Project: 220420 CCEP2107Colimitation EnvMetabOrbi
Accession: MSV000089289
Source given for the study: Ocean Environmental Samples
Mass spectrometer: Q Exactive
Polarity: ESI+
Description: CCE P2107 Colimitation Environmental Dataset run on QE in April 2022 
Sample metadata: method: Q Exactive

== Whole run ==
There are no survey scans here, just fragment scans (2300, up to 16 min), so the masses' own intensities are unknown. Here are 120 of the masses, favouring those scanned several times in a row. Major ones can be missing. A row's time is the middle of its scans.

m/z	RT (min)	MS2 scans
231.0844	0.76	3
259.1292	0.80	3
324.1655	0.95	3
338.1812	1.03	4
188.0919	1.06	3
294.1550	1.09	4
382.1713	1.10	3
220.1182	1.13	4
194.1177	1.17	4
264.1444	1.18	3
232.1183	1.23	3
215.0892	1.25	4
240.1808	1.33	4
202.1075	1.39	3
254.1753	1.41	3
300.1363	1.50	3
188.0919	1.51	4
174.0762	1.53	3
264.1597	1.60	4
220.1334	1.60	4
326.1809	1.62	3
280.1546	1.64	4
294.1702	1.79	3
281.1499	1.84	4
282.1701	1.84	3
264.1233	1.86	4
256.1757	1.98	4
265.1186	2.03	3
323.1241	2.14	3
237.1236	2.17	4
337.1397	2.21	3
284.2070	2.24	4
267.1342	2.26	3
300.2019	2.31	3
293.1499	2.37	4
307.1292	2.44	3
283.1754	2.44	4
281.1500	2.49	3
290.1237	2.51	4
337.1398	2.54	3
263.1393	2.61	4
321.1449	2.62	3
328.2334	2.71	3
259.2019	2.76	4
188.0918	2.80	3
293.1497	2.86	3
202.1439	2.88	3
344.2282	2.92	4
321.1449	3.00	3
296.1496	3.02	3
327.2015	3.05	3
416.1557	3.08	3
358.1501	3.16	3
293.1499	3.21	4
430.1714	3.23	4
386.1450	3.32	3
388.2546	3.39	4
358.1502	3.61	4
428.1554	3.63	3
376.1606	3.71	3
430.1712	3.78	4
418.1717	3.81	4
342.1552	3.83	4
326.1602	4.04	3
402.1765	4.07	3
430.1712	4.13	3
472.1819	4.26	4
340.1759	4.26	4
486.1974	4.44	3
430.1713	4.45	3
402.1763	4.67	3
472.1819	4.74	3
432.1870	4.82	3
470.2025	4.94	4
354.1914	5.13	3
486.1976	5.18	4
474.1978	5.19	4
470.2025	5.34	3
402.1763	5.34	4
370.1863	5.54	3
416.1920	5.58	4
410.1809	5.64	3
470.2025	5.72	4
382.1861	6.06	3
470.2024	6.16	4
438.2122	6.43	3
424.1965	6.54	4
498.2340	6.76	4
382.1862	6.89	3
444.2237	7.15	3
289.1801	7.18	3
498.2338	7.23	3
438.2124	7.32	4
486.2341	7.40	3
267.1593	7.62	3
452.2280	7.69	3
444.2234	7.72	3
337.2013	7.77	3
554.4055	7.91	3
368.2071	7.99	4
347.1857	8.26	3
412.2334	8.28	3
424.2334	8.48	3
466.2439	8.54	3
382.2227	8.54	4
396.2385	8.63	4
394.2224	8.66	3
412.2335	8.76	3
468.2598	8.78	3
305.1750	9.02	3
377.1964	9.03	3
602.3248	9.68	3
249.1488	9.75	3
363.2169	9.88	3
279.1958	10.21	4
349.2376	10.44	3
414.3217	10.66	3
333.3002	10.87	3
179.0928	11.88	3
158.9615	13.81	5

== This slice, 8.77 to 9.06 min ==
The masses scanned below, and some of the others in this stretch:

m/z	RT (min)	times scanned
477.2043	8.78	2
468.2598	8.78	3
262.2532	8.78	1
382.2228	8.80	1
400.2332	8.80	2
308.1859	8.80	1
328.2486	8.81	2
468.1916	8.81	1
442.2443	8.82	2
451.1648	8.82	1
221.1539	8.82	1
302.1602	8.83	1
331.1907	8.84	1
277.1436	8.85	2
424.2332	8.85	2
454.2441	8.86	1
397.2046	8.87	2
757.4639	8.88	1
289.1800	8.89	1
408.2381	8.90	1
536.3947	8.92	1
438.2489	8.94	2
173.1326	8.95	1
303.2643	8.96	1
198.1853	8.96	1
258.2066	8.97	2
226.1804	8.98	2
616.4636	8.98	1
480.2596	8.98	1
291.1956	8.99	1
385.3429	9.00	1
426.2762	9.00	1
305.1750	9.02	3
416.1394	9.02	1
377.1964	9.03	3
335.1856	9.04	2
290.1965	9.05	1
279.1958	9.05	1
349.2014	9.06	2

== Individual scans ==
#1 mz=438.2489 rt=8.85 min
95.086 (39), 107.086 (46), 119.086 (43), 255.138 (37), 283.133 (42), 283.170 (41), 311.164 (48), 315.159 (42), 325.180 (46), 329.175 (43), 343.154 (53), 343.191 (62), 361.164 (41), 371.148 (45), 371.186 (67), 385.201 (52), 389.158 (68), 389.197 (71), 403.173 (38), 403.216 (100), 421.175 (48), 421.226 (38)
C23H36NO7+; most likely C23H32O7 as [M+NH4]+. No structure assigned. (p = 0.96).
Peak formulas, by exact mass:
389.197 C22H29O6+
385.201 C23H29O5+ (loss of 2 H2O + NH3)
371.186 C22H27O5+
361.164 C20H25O6+
343.191 C21H27O4+
343.154 C20H23O5+
329.175 C20H25O4+
325.180 C21H25O3+
311.164 C20H23O3+
119.086 C9H11+
107.086 C8H11+
95.086 C7H11+

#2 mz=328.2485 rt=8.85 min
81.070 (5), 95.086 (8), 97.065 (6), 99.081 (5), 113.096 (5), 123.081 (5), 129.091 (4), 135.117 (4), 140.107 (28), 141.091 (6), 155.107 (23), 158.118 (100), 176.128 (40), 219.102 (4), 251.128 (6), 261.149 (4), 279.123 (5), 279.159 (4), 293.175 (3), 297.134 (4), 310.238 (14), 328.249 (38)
Likely CC(C)CC1NC(=O)CCCCCCCC(C)OC(=O)CC1O or a close isomer (C18H33NO4, [M+H]+). (p = 0.77).
Peak formulas, by exact mass:
328.249 C18H34NO4+ (precursor)
310.238 C18H32NO3+ (loss of H2O)
176.128 C8H18NO3+ (loss of C10H16O)
158.118 C8H16NO2+ (loss of C10H18O2)
155.107 C9H15O2+ (loss of C9H19NO2)
141.091 C8H13O2+ (loss of C10H21NO2)
140.107 C8H14NO+ (loss of C10H20O3)
129.091 C7H13O2+ (loss of C11H21NO2)
123.081 C8H11O+
113.096 C7H13O+
99.081 C6H11O+
97.065 C6H9O+
95.086 C7H11+
81.070 C6H9+

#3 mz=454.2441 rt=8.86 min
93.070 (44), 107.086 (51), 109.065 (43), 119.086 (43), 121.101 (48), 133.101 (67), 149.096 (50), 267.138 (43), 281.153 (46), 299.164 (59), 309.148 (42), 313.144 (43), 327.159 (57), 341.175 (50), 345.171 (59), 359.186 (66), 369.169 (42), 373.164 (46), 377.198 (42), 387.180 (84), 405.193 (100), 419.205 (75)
C23H36NO8+; most likely C23H32O8 as [M+NH4]+. No structure assigned. (p = 0.96). Likely class: Prenol lipids.
Peak formulas, by exact mass:
387.180 C22H27O6+
373.164 C21H25O6+
369.169 C22H25O5+
359.186 C21H27O5+
345.171 C20H25O5+
341.175 C21H25O4+
327.159 C20H23O4+
309.148 C20H21O3+
149.096 C10H13O+
133.101 C10H13+
121.101 C9H13+
119.086 C9H11+
109.065 C7H9O+
107.086 C8H11+
93.070 C7H9+

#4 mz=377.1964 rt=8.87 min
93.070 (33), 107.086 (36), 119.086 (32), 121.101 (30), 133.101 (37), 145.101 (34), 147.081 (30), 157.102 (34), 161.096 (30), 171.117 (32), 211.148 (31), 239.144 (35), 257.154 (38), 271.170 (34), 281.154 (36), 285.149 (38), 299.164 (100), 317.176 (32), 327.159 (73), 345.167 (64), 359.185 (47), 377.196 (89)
C21H29O6+; most likely C21H28O6 as [M+H]+. No structure assigned. (p = 0.88). Likely class: Prenol lipids.
Peak formulas, by exact mass:
377.196 C21H29O6+ (precursor)
359.185 C21H27O5+ (loss of H2O)
327.159 C20H23O4+
317.176 C19H25O4+ (loss of C2H4O2)
299.164 C19H23O3+ (loss of C2H6O3)
285.149 C18H21O3+ (loss of C3H8O3)
281.154 C19H21O2+
271.170 C18H23O2+ (loss of C3H6O4)
257.154 C17H21O2+ (loss of C4H8O4)
239.144 C17H19O+ (loss of C4H10O5)
211.148 C16H19+ (loss of C5H10O6)
171.117 C13H15+
161.096 C11H13O+
157.102 C12H13+
147.081 C10H11O+
145.101 C11H13+
133.101 C10H13+
121.101 C9H13+
119.086 C9H11+
107.086 C8H11+
93.070 C7H9+

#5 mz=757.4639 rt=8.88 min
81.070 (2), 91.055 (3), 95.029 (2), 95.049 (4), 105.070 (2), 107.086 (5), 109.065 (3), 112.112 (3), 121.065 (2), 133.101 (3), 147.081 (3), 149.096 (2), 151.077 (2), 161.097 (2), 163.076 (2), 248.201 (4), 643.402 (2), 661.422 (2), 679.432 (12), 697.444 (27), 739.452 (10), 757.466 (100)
C42H65N2O10+; most likely C42H64N2O10 as [M+H]+. No structure assigned. (p = 0.73).
Peak formulas, by exact mass:
757.466 C42H65N2O10+ (precursor)
739.452 C42H63N2O9+ (loss of H2O)
697.444 C40H61N2O8+ (loss of C2H4O2)
679.432 C40H59N2O7+ (loss of C2H6O3)
661.422 C40H57N2O6+
643.402 C41H55O6+
248.201 C16H26NO+
163.076 C10H11O2+
161.097 C11H13O+
149.096 C10H13O+
147.081 C10H11O+
133.101 C10H13+
121.065 C8H9O+
112.112 C7H14N+
109.065 C7H9O+
107.086 C8H11+
105.070 C8H9+
95.049 C6H7O+
91.055 C7H7+
81.070 C6H9+

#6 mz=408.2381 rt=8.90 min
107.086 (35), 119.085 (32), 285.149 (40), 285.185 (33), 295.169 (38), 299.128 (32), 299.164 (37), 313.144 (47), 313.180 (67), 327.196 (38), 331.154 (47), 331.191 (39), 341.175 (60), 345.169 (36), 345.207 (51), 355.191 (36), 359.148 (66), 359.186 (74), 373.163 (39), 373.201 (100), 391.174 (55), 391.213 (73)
Tentatively COc1c(C(C)C)c(O)c(O)c2c1C(OC)C1OC(=O)C23CCCC(C)(C)C13 or a related isomer (C22H30O6, [M+NH4]+). (p = 0.52).
Peak formulas, by exact mass:
391.213 C22H31O6+ (loss of NH3)
373.201 C22H29O5+ (loss of H2O + NH3)
359.186 C21H27O5+
355.191 C22H27O4+ (loss of 2 H2O + NH3)
345.207 C21H29O4+ (loss of CH5NO2)
345.169 C20H25O5+
341.175 C21H25O4+
331.191 C20H27O4+ (loss of C2H7NO2)
331.154 C19H23O5+
327.196 C21H27O3+
313.180 C20H25O3+
313.144 C19H21O4+
299.164 C19H23O3+
295.169 C20H23O2+
285.185 C19H25O2+ (loss of C3H9NO4)
119.085 C9H11+
107.086 C8H11+

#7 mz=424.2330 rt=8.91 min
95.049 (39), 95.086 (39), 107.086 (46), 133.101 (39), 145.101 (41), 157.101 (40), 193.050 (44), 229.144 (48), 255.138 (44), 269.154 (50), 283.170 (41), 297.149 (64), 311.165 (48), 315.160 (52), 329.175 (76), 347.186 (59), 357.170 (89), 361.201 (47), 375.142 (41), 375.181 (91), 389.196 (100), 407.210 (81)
C22H34NO7+; most likely C22H30O7 as [M+NH4]+. No structure assigned. (p = 0.96).
Peak formulas, by exact mass:
389.196 C22H29O6+ (loss of H2O + NH3)
375.181 C21H27O6+
361.201 C21H29O5+ (loss of CH5NO2)
357.170 C21H25O5+
347.186 C20H27O5+ (loss of C2H7NO2)
329.175 C20H25O4+
315.160 C19H23O4+
311.165 C20H23O3+
297.149 C19H21O3+
283.170 C19H23O2+
229.144 C12H21O4+ (loss of C10H13NO3)
193.050 C10H9O4+
157.101 C12H13+
145.101 C11H13+
133.101 C10H13+
107.086 C8H11+
95.086 C7H11+
95.049 C6H7O+

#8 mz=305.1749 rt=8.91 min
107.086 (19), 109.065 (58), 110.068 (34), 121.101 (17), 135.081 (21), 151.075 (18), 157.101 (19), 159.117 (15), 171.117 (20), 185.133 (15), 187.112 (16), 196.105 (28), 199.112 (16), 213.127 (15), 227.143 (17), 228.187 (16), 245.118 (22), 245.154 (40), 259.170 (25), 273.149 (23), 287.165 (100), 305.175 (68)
The ion is C18H25O4+. (p = 1.00).
Peak formulas, by exact mass:
305.175 C18H25O4+ (precursor)
287.165 C18H23O3+ (loss of H2O)
273.149 C17H21O3+ (loss of CH4O)
259.170 C17H23O2+ (loss of CH2O2)
245.154 C16H21O2+ (loss of C2H4O2)
245.118 C15H17O3+ (loss of C3H8O)
227.143 C16H19O+ (loss of C2H6O3)
213.127 C15H17O+ (loss of C3H8O3)
199.112 C14H15O+ (loss of C4H10O3)
187.112 C13H15O+ (loss of C5H10O3)
185.133 C14H17+ (loss of C4H8O4)
171.117 C13H15+ (loss of C5H10O4)
159.117 C12H15+ (loss of C6H10O4)
157.101 C12H13+ (loss of C6H12O4)
151.075 C9H11O2+ (loss of C9H14O2)
135.081 C9H11O+ (loss of C9H14O3)
121.101 C9H13+ (loss of C9H12O4)
109.065 C7H9O+ (loss of C11H16O3)
107.086 C8H11+ (loss of C10H14O4)

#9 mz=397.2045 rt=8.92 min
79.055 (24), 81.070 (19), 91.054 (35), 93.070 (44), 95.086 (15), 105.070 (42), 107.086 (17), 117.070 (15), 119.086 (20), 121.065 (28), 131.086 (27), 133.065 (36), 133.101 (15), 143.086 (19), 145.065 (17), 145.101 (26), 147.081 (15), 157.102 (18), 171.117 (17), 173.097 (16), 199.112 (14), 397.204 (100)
Candidate ion formulas, none certain: C21H33O5S+ 0.71; C24H30ClN2O+ 0.20. Top candidate: [M+H]+ of C21H32O5S. Assuming C21H33O5S+: assigned ions: 199.112 C14H15O+, 173.097 C12H13O+, 171.117 C13H15+, 157.102 C12H13+, 147.081 C10H11O+, 145.101 C11H13+, 145.065 C10H9O+, 143.086 C11H11+, 133.101 C10H13+, 133.065 C9H9O+, 131.086 C10H11+, 121.065 C8H9O+, 119.086 C9H11+, 117.070 C9H9+, 107.086 C8H11+, 105.070 C8H9+, 95.086 C7H11+, 93.070 C7H9+, 91.054 C7H7+, 81.070 C6H9+, 79.055 C6H7+.

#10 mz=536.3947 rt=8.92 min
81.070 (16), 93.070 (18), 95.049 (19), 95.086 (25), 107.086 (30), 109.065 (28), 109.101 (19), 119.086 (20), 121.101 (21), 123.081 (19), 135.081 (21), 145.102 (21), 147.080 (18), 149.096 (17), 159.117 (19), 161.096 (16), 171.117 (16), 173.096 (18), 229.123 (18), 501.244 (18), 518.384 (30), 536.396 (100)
Best ion formula, uncertain: C31H54NO6+. (p = 0.83).
Peak formulas, by exact mass:
536.396 C31H54NO6+ (precursor)
518.384 C31H52NO5+ (loss of H2O)
229.123 C15H17O2+
173.096 C12H13O+
171.117 C13H15+
161.096 C11H13O+
159.117 C12H15+
149.096 C10H13O+
147.080 C10H11O+
145.102 C11H13+
135.081 C9H11O+
123.081 C8H11O+
121.101 C9H13+
119.086 C9H11+
109.101 C8H13+
109.065 C7H9O+
107.086 C8H11+
95.086 C7H11+
95.049 C6H7O+
93.070 C7H9+
81.070 C6H9+

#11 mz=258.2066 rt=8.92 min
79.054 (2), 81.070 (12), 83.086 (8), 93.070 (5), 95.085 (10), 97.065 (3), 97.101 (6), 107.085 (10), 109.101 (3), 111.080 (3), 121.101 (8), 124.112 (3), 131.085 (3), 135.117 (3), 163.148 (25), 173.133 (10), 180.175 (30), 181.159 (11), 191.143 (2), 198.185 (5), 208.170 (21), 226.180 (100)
The ion is C14H28NO3+. (p = 1.00). Likely class: Fatty Acyls.
Peak formulas, by exact mass:
226.180 C13H24NO2+ (loss of CH4O)
208.170 C13H22NO+
198.185 C12H24NO+ (loss of C2H4O2)
181.159 C12H21O+ (loss of C2H7NO2)
180.175 C12H22N+ (loss of C2H6O3)
173.133 C13H17+
163.148 C12H19+
121.101 C9H13+
107.085 C8H11+
97.101 C7H13+ (loss of C7H15NO3)
95.085 C7H11+ (loss of C7H17NO3)
93.070 C7H9+
83.086 C6H11+ (loss of C8H17NO3)
81.070 C6H9+ (loss of C8H19NO3)

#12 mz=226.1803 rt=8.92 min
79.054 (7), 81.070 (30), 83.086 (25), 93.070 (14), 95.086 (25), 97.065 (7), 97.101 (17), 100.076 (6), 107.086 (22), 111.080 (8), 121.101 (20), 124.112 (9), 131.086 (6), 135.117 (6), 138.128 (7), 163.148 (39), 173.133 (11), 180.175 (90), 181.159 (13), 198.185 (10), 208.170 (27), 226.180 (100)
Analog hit: Brassylic acid | O=C(O)CCCCCCCCCCCC(=O)O | [M+H-H2O]+ | delta -0.9840 | +HN -O. Ion formula C13H24NO2+. Reads as O replaced by NH (such as acid to amide). The formula is firmer than the structure.
Peak formulas, by exact mass:
226.180 C13H24NO2+ (precursor)
208.170 C13H22NO+ (loss of H2O)
181.159 C12H21O+ (loss of CH3NO)
180.175 C12H22N+ (loss of CH2O2)
173.133 C13H17+ (loss of 2 H2O + NH3)
163.148 C12H19+ (loss of CH5NO2)
138.128 C9H16N+ (loss of C4H8O2)
135.117 C10H15+ (loss of C3H9NO2)
131.086 C10H11+
124.112 C8H14N+ (loss of C5H10O2)
121.101 C9H13+ (loss of C4H11NO2)
111.080 C7H11O+ (loss of C6H13NO)
107.086 C8H11+ (loss of C5H13NO2)
100.076 C5H10NO+ (loss of C8H14O)
97.101 C7H13+ (loss of C6H11NO2)
97.065 C6H9O+ (loss of C7H15NO)
95.086 C7H11+ (loss of C6H13NO2)
93.070 C7H9+ (loss of C6H15NO2)
83.086 C6H11+ (loss of C7H13NO2)
81.070 C6H9+ (loss of C7H15NO2)
79.054 C6H7+ (loss of C7H17NO2)

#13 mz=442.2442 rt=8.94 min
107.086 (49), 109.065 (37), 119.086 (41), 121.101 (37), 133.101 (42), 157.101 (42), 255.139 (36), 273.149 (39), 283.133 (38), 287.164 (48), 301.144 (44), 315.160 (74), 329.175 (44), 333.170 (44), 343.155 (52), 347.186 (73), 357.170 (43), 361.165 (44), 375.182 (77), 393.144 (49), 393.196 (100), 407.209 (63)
C22H36NO8+; most likely C22H32O8 as [M+NH4]+. No structure assigned. (p = 0.96).
Peak formulas, by exact mass:
375.182 C21H27O6+
361.165 C20H25O6+
357.170 C21H25O5+
347.186 C20H27O5+
343.155 C20H23O5+
333.170 C19H25O5+
329.175 C20H25O4+
315.160 C19H23O4+
157.101 C12H13+
133.101 C10H13+
121.101 C9H13+
119.086 C9H11+
109.065 C7H9O+
107.086 C8H11+

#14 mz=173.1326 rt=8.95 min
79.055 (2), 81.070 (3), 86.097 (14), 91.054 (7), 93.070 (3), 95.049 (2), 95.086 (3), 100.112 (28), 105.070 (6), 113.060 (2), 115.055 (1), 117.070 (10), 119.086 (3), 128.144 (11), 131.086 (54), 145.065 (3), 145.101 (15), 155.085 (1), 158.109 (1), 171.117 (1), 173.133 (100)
Precursor loses C2H4 to 145.101, C3H6 to 131.086, C4H8 to 117.070, C5H8 to 105.070. Low-mass fragments fit 145.101 C11H13+, 131.086 C10H11+, 119.086 C9H11+, 117.070 C9H9+, 105.070 C8H9+, 95.086 C7H11+, 93.070 C7H9+, 91.054 C7H7+, 81.070 C6H9+.

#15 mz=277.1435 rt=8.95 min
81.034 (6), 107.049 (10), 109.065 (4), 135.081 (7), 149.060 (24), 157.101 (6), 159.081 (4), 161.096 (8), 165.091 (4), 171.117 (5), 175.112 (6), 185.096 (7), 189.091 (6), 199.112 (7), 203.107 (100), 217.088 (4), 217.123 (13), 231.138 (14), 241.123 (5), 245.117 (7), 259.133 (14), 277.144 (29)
The ion is C16H21O4+. (p = 1.00).
Peak formulas, by exact mass:
277.144 C16H21O4+ (precursor)
259.133 C16H19O3+ (loss of H2O)
245.117 C15H17O3+ (loss of CH4O)
241.123 C16H17O2+ (loss of 2 H2O)
231.138 C15H19O2+ (loss of CH2O2)
217.123 C14H17O2+ (loss of C2H4O2)
203.107 C13H15O2+ (loss of C3H6O2)
199.112 C14H15O+ (loss of C2H6O3)
189.091 C12H13O2+ (loss of C4H8O2)
185.096 C13H13O+ (loss of C3H8O3)
175.112 C12H15O+ (loss of C4H6O3)
171.117 C13H15+ (loss of C3H6O4)
165.091 C10H13O2+ (loss of C6H8O2)
161.096 C11H13O+ (loss of C5H8O3)
159.081 C11H11O+ (loss of C5H10O3)
157.101 C12H13+ (loss of C4H8O4)
149.060 C9H9O2+ (loss of C7H12O2)
135.081 C9H11O+ (loss of C7H10O3)
109.065 C7H9O+ (loss of C9H12O3)
107.049 C7H7O+ (loss of C9H14O3)
81.034 C5H5O+ (loss of C11H16O3)

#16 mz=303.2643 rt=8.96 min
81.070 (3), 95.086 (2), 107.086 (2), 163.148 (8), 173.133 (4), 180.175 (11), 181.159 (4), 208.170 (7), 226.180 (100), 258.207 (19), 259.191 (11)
Best ion formula, uncertain: C16H35N2O3+. (p = 0.60).
Peak formulas, by exact mass:
258.207 C14H28NO3+ (loss of C2H7N)
226.180 C13H24NO2+
208.170 C13H22NO+
163.148 C12H19+

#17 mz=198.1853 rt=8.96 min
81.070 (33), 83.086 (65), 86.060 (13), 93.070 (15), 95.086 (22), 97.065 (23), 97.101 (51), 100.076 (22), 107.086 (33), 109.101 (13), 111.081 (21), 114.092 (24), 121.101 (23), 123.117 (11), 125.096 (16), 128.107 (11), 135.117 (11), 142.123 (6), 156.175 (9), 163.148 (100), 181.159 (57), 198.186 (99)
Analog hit: 3-hydroxylauric acid | CCCCCCCCCC(O)CC(=O)O | [M+H-H2O]+ | delta -0.9840 | +HN -O. Ion formula C12H24NO+. Likely change: O replaced by NH (such as acid to amide).
Peak formulas, by exact mass:
198.186 C12H24NO+ (precursor)
181.159 C12H21O+ (loss of NH3)
163.148 C12H19+ (loss of H2O + NH3)
142.123 C8H16NO+ (loss of C4H8)
135.117 C10H15+
128.107 C7H14NO+ (loss of C5H10)
125.096 C8H13O+ (loss of C4H11N)
123.117 C9H15+ (loss of C3H9NO)
121.101 C9H13+
114.092 C6H12NO+ (loss of C6H12)
111.081 C7H11O+ (loss of C5H13N)
109.101 C8H13+ (loss of C4H11NO)
107.086 C8H11+
100.076 C5H10NO+ (loss of C7H14)
97.101 C7H13+ (loss of C5H11NO)
97.065 C6H9O+ (loss of C6H15N)
95.086 C7H11+ (loss of C5H13NO)
93.070 C7H9+
86.060 C4H8NO+ (loss of C8H16)
83.086 C6H11+ (loss of C6H13NO)
81.070 C6H9+ (loss of C6H15NO)

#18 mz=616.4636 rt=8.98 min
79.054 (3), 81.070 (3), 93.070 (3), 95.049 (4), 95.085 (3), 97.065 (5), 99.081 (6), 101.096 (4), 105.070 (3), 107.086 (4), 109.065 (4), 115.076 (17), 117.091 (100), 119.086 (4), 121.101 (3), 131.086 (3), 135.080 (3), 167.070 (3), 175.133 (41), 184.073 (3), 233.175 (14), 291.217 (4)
Likely PPG (10), CC(O)COC(C)COC(C)COC(C)COC(C)COC(C)COC(C)COC(C)COC(C)COC(C)CO or a close isomer (C30H62O11, [M+NH4]+). (p = 0.86). Likely class: Organooxygen compounds.
Structure candidates for C30H62O11 [M+NH4]+, most likely first:
PPG (10), CC(O)COC(C)COC(C)COC(C)COC(C)COC(C)COC(C)COC(C)COC(C)COC(C)CO, p=22%
something else, p=78%
Peak formulas, by exact mass:
291.217 C15H31O5+
233.175 C12H25O4+
175.133 C9H19O3+
117.091 C6H13O2+
115.076 C6H11O2+
107.086 C8H11+
99.081 C6H11O+
97.065 C6H9O+
95.049 C6H7O+

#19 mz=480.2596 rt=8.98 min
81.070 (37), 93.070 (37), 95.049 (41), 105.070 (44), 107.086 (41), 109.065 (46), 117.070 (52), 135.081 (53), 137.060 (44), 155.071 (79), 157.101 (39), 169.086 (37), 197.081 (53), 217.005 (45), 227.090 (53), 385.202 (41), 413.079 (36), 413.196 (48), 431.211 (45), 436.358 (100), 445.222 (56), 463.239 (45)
Best ion formula, uncertain: C25H38NO8+. (p = 0.81).
Peak formulas, by exact mass:
445.222 C25H33O7+ (loss of H2O + NH3)
413.196 C24H29O6+
385.202 C23H29O5+
197.081 C10H13O4+
169.086 C9H13O3+
157.101 C12H13+
155.071 C8H11O3+
137.060 C8H9O2+
135.081 C9H11O+
117.070 C9H9+
109.065 C7H9O+
107.086 C8H11+
105.070 C8H9+
95.049 C6H7O+
93.070 C7H9+
81.070 C6H9+

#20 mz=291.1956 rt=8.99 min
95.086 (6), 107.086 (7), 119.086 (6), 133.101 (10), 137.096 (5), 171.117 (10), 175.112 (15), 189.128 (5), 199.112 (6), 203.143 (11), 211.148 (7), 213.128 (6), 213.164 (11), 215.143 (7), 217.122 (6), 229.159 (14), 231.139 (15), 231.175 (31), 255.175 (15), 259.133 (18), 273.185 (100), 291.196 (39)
C18H27O3+; most likely C18H26O3 as [M+H]+. No structure assigned. (p = 0.96).
Peak formulas, by exact mass:
291.196 C18H27O3+ (precursor)
273.185 C18H25O2+ (loss of H2O)
255.175 C18H23O+ (loss of 2 H2O)
231.175 C16H23O+ (loss of C2H4O2)
231.139 C15H19O2+ (loss of C3H8O)
229.159 C16H21O+ (loss of C2H6O2)
217.122 C14H17O2+ (loss of C4H10O)
215.143 C15H19O+ (loss of C3H8O2)
213.164 C16H21+ (loss of C2H6O3)
213.128 C15H17O+
211.148 C16H19+
203.143 C14H19O+ (loss of C4H8O2)
189.128 C13H17O+ (loss of C5H10O2)
175.112 C12H15O+ (loss of C6H12O2)
171.117 C13H15+ (loss of C5H12O3)
137.096 C9H13O+ (loss of C9H14O2)
133.101 C10H13+ (loss of C8H14O3)
119.086 C9H11+ (loss of C9H16O3)
107.086 C8H11+ (loss of C10H16O3)
95.086 C7H11+ (loss of C11H16O3)

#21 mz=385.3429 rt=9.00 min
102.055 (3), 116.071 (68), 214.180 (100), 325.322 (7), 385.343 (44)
C22H45N2O3+; most likely C22H44N2O3 as [M+H]+. No structure assigned. (p = 0.99). Likely class: Organonitrogen compounds.
Peak formulas, by exact mass:
385.343 C22H45N2O3+ (precursor)
325.322 C20H41N2O+ (loss of C2H4O2)
214.180 C12H24NO2+ (loss of C10H21NO)
116.071 C5H10NO2+

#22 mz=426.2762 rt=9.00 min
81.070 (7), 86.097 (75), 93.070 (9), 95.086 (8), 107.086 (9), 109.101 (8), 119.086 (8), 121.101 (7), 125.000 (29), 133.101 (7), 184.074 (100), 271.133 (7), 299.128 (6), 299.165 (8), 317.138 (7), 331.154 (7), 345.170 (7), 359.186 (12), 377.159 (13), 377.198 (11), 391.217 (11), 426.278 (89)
Low-mass fragments fit 133.101 C10H13+, 121.101 C9H13+, 119.086 C9H11+, 109.101 C8H13+, 107.086 C8H11+, 95.086 C7H11+, 93.070 C7H9+, 86.097 C5H12N+, 81.070 C6H9+.

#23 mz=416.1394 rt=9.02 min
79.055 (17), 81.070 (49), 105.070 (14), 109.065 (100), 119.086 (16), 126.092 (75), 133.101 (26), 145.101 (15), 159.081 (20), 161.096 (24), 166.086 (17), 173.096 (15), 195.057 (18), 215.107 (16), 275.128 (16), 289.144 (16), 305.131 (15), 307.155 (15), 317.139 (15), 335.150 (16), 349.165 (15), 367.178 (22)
Best ion formula, uncertain: C20H28Cl2NO4+. This ion alone may not settle the call. (p = 0.61).
Peak formulas, by exact mass:
317.139 C15H24ClNO4+•
305.131 C18H22ClO2+ (loss of C2H6ClNO2)
289.144 C17H21O4+ (loss of C3H7Cl2N)
275.128 C16H19O4+ (loss of C4H9Cl2N)
215.107 C14H15O2+
195.057 C11H12ClO+
173.096 C12H13O+
166.086 C9H12NO2+
161.096 C11H13O+
159.081 C11H11O+
145.101 C11H13+
133.101 C10H13+
126.092 C7H12NO+
119.086 C9H11+
109.065 C7H9O+
105.070 C8H9+
81.070 C6H9+
79.055 C6H7+

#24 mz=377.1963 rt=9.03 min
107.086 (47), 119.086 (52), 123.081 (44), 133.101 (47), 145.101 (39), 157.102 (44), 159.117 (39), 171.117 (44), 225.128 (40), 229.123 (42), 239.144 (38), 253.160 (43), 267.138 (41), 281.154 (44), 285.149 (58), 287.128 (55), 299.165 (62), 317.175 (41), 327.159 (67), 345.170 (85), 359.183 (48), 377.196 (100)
The ion is C21H29O6+. (p = 1.00). Likely class: Prenol lipids.
Peak formulas, by exact mass:
377.196 C21H29O6+ (precursor)
345.170 C20H25O5+ (loss of CH4O)
327.159 C20H23O4+
317.175 C19H25O4+ (loss of C2H4O2)
299.165 C19H23O3+ (loss of C2H6O3)
287.128 C17H19O4+ (loss of C4H10O2)
285.149 C18H21O3+ (loss of C3H8O3)
281.154 C19H21O2+
267.138 C18H19O2+
253.160 C18H21O+ (loss of C3H8O5)
239.144 C17H19O+ (loss of C4H10O5)
229.123 C15H17O2+ (loss of C6H12O4)
225.128 C16H17O+ (loss of C5H12O5)
171.117 C13H15+
159.117 C12H15+
157.102 C12H13+
145.101 C11H13+
133.101 C10H13+
123.081 C8H11O+
119.086 C9H11+
107.086 C8H11+

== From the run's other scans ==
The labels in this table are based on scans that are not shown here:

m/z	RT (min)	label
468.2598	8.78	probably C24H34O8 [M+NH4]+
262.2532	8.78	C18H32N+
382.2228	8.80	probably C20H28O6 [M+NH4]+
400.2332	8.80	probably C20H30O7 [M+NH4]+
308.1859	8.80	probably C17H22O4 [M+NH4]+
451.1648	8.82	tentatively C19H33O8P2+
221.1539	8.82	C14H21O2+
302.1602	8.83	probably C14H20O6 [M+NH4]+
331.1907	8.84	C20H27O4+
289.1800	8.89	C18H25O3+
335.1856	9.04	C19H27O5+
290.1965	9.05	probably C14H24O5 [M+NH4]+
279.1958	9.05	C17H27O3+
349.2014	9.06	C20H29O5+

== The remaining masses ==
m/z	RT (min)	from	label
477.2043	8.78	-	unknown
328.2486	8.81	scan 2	likely CC(C)CC1NC(=O)CCCCCCCC(C)OC(=O)CC1O or an isomer, C18H33NO4 [M+H]+
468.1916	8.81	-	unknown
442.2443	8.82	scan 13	probably C22H32O8 [M+NH4]+
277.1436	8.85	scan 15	C16H21O4+
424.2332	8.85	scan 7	probably C22H30O7 [M+NH4]+
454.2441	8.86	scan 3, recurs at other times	probably C23H32O8 [M+NH4]+ (perhaps background, or a peak's tail)
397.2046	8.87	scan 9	unknown
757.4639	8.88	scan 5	probably C42H64N2O10 [M+H]+
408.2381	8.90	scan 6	tentatively COc1c(C(C)C)c(O)c(O)c2c1C(OC)C1OC(=O)C23CCCC(C)(C)C13 or an isomer, C22H30O6 [M+NH4]+
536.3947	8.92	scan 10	tentatively C31H54NO6+
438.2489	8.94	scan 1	probably C23H32O7 [M+NH4]+
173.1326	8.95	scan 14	unknown
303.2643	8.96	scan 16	tentatively C16H35N2O3+
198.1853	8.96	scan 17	C12H24NO+
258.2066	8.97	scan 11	C14H28NO3+
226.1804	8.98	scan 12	C13H24NO2+
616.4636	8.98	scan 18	likely PPG (10) or an isomer, C30H62O11 [M+NH4]+, usually a lab contaminant
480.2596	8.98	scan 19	tentatively C25H38NO8+
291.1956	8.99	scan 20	probably C18H26O3 [M+H]+
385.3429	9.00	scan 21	probably C22H44N2O3 [M+H]+
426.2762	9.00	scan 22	unknown
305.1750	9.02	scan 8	C18H25O4+
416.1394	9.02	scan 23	tentatively C20H28Cl2NO4+
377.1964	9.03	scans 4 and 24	probably C21H28O6 [M+H]+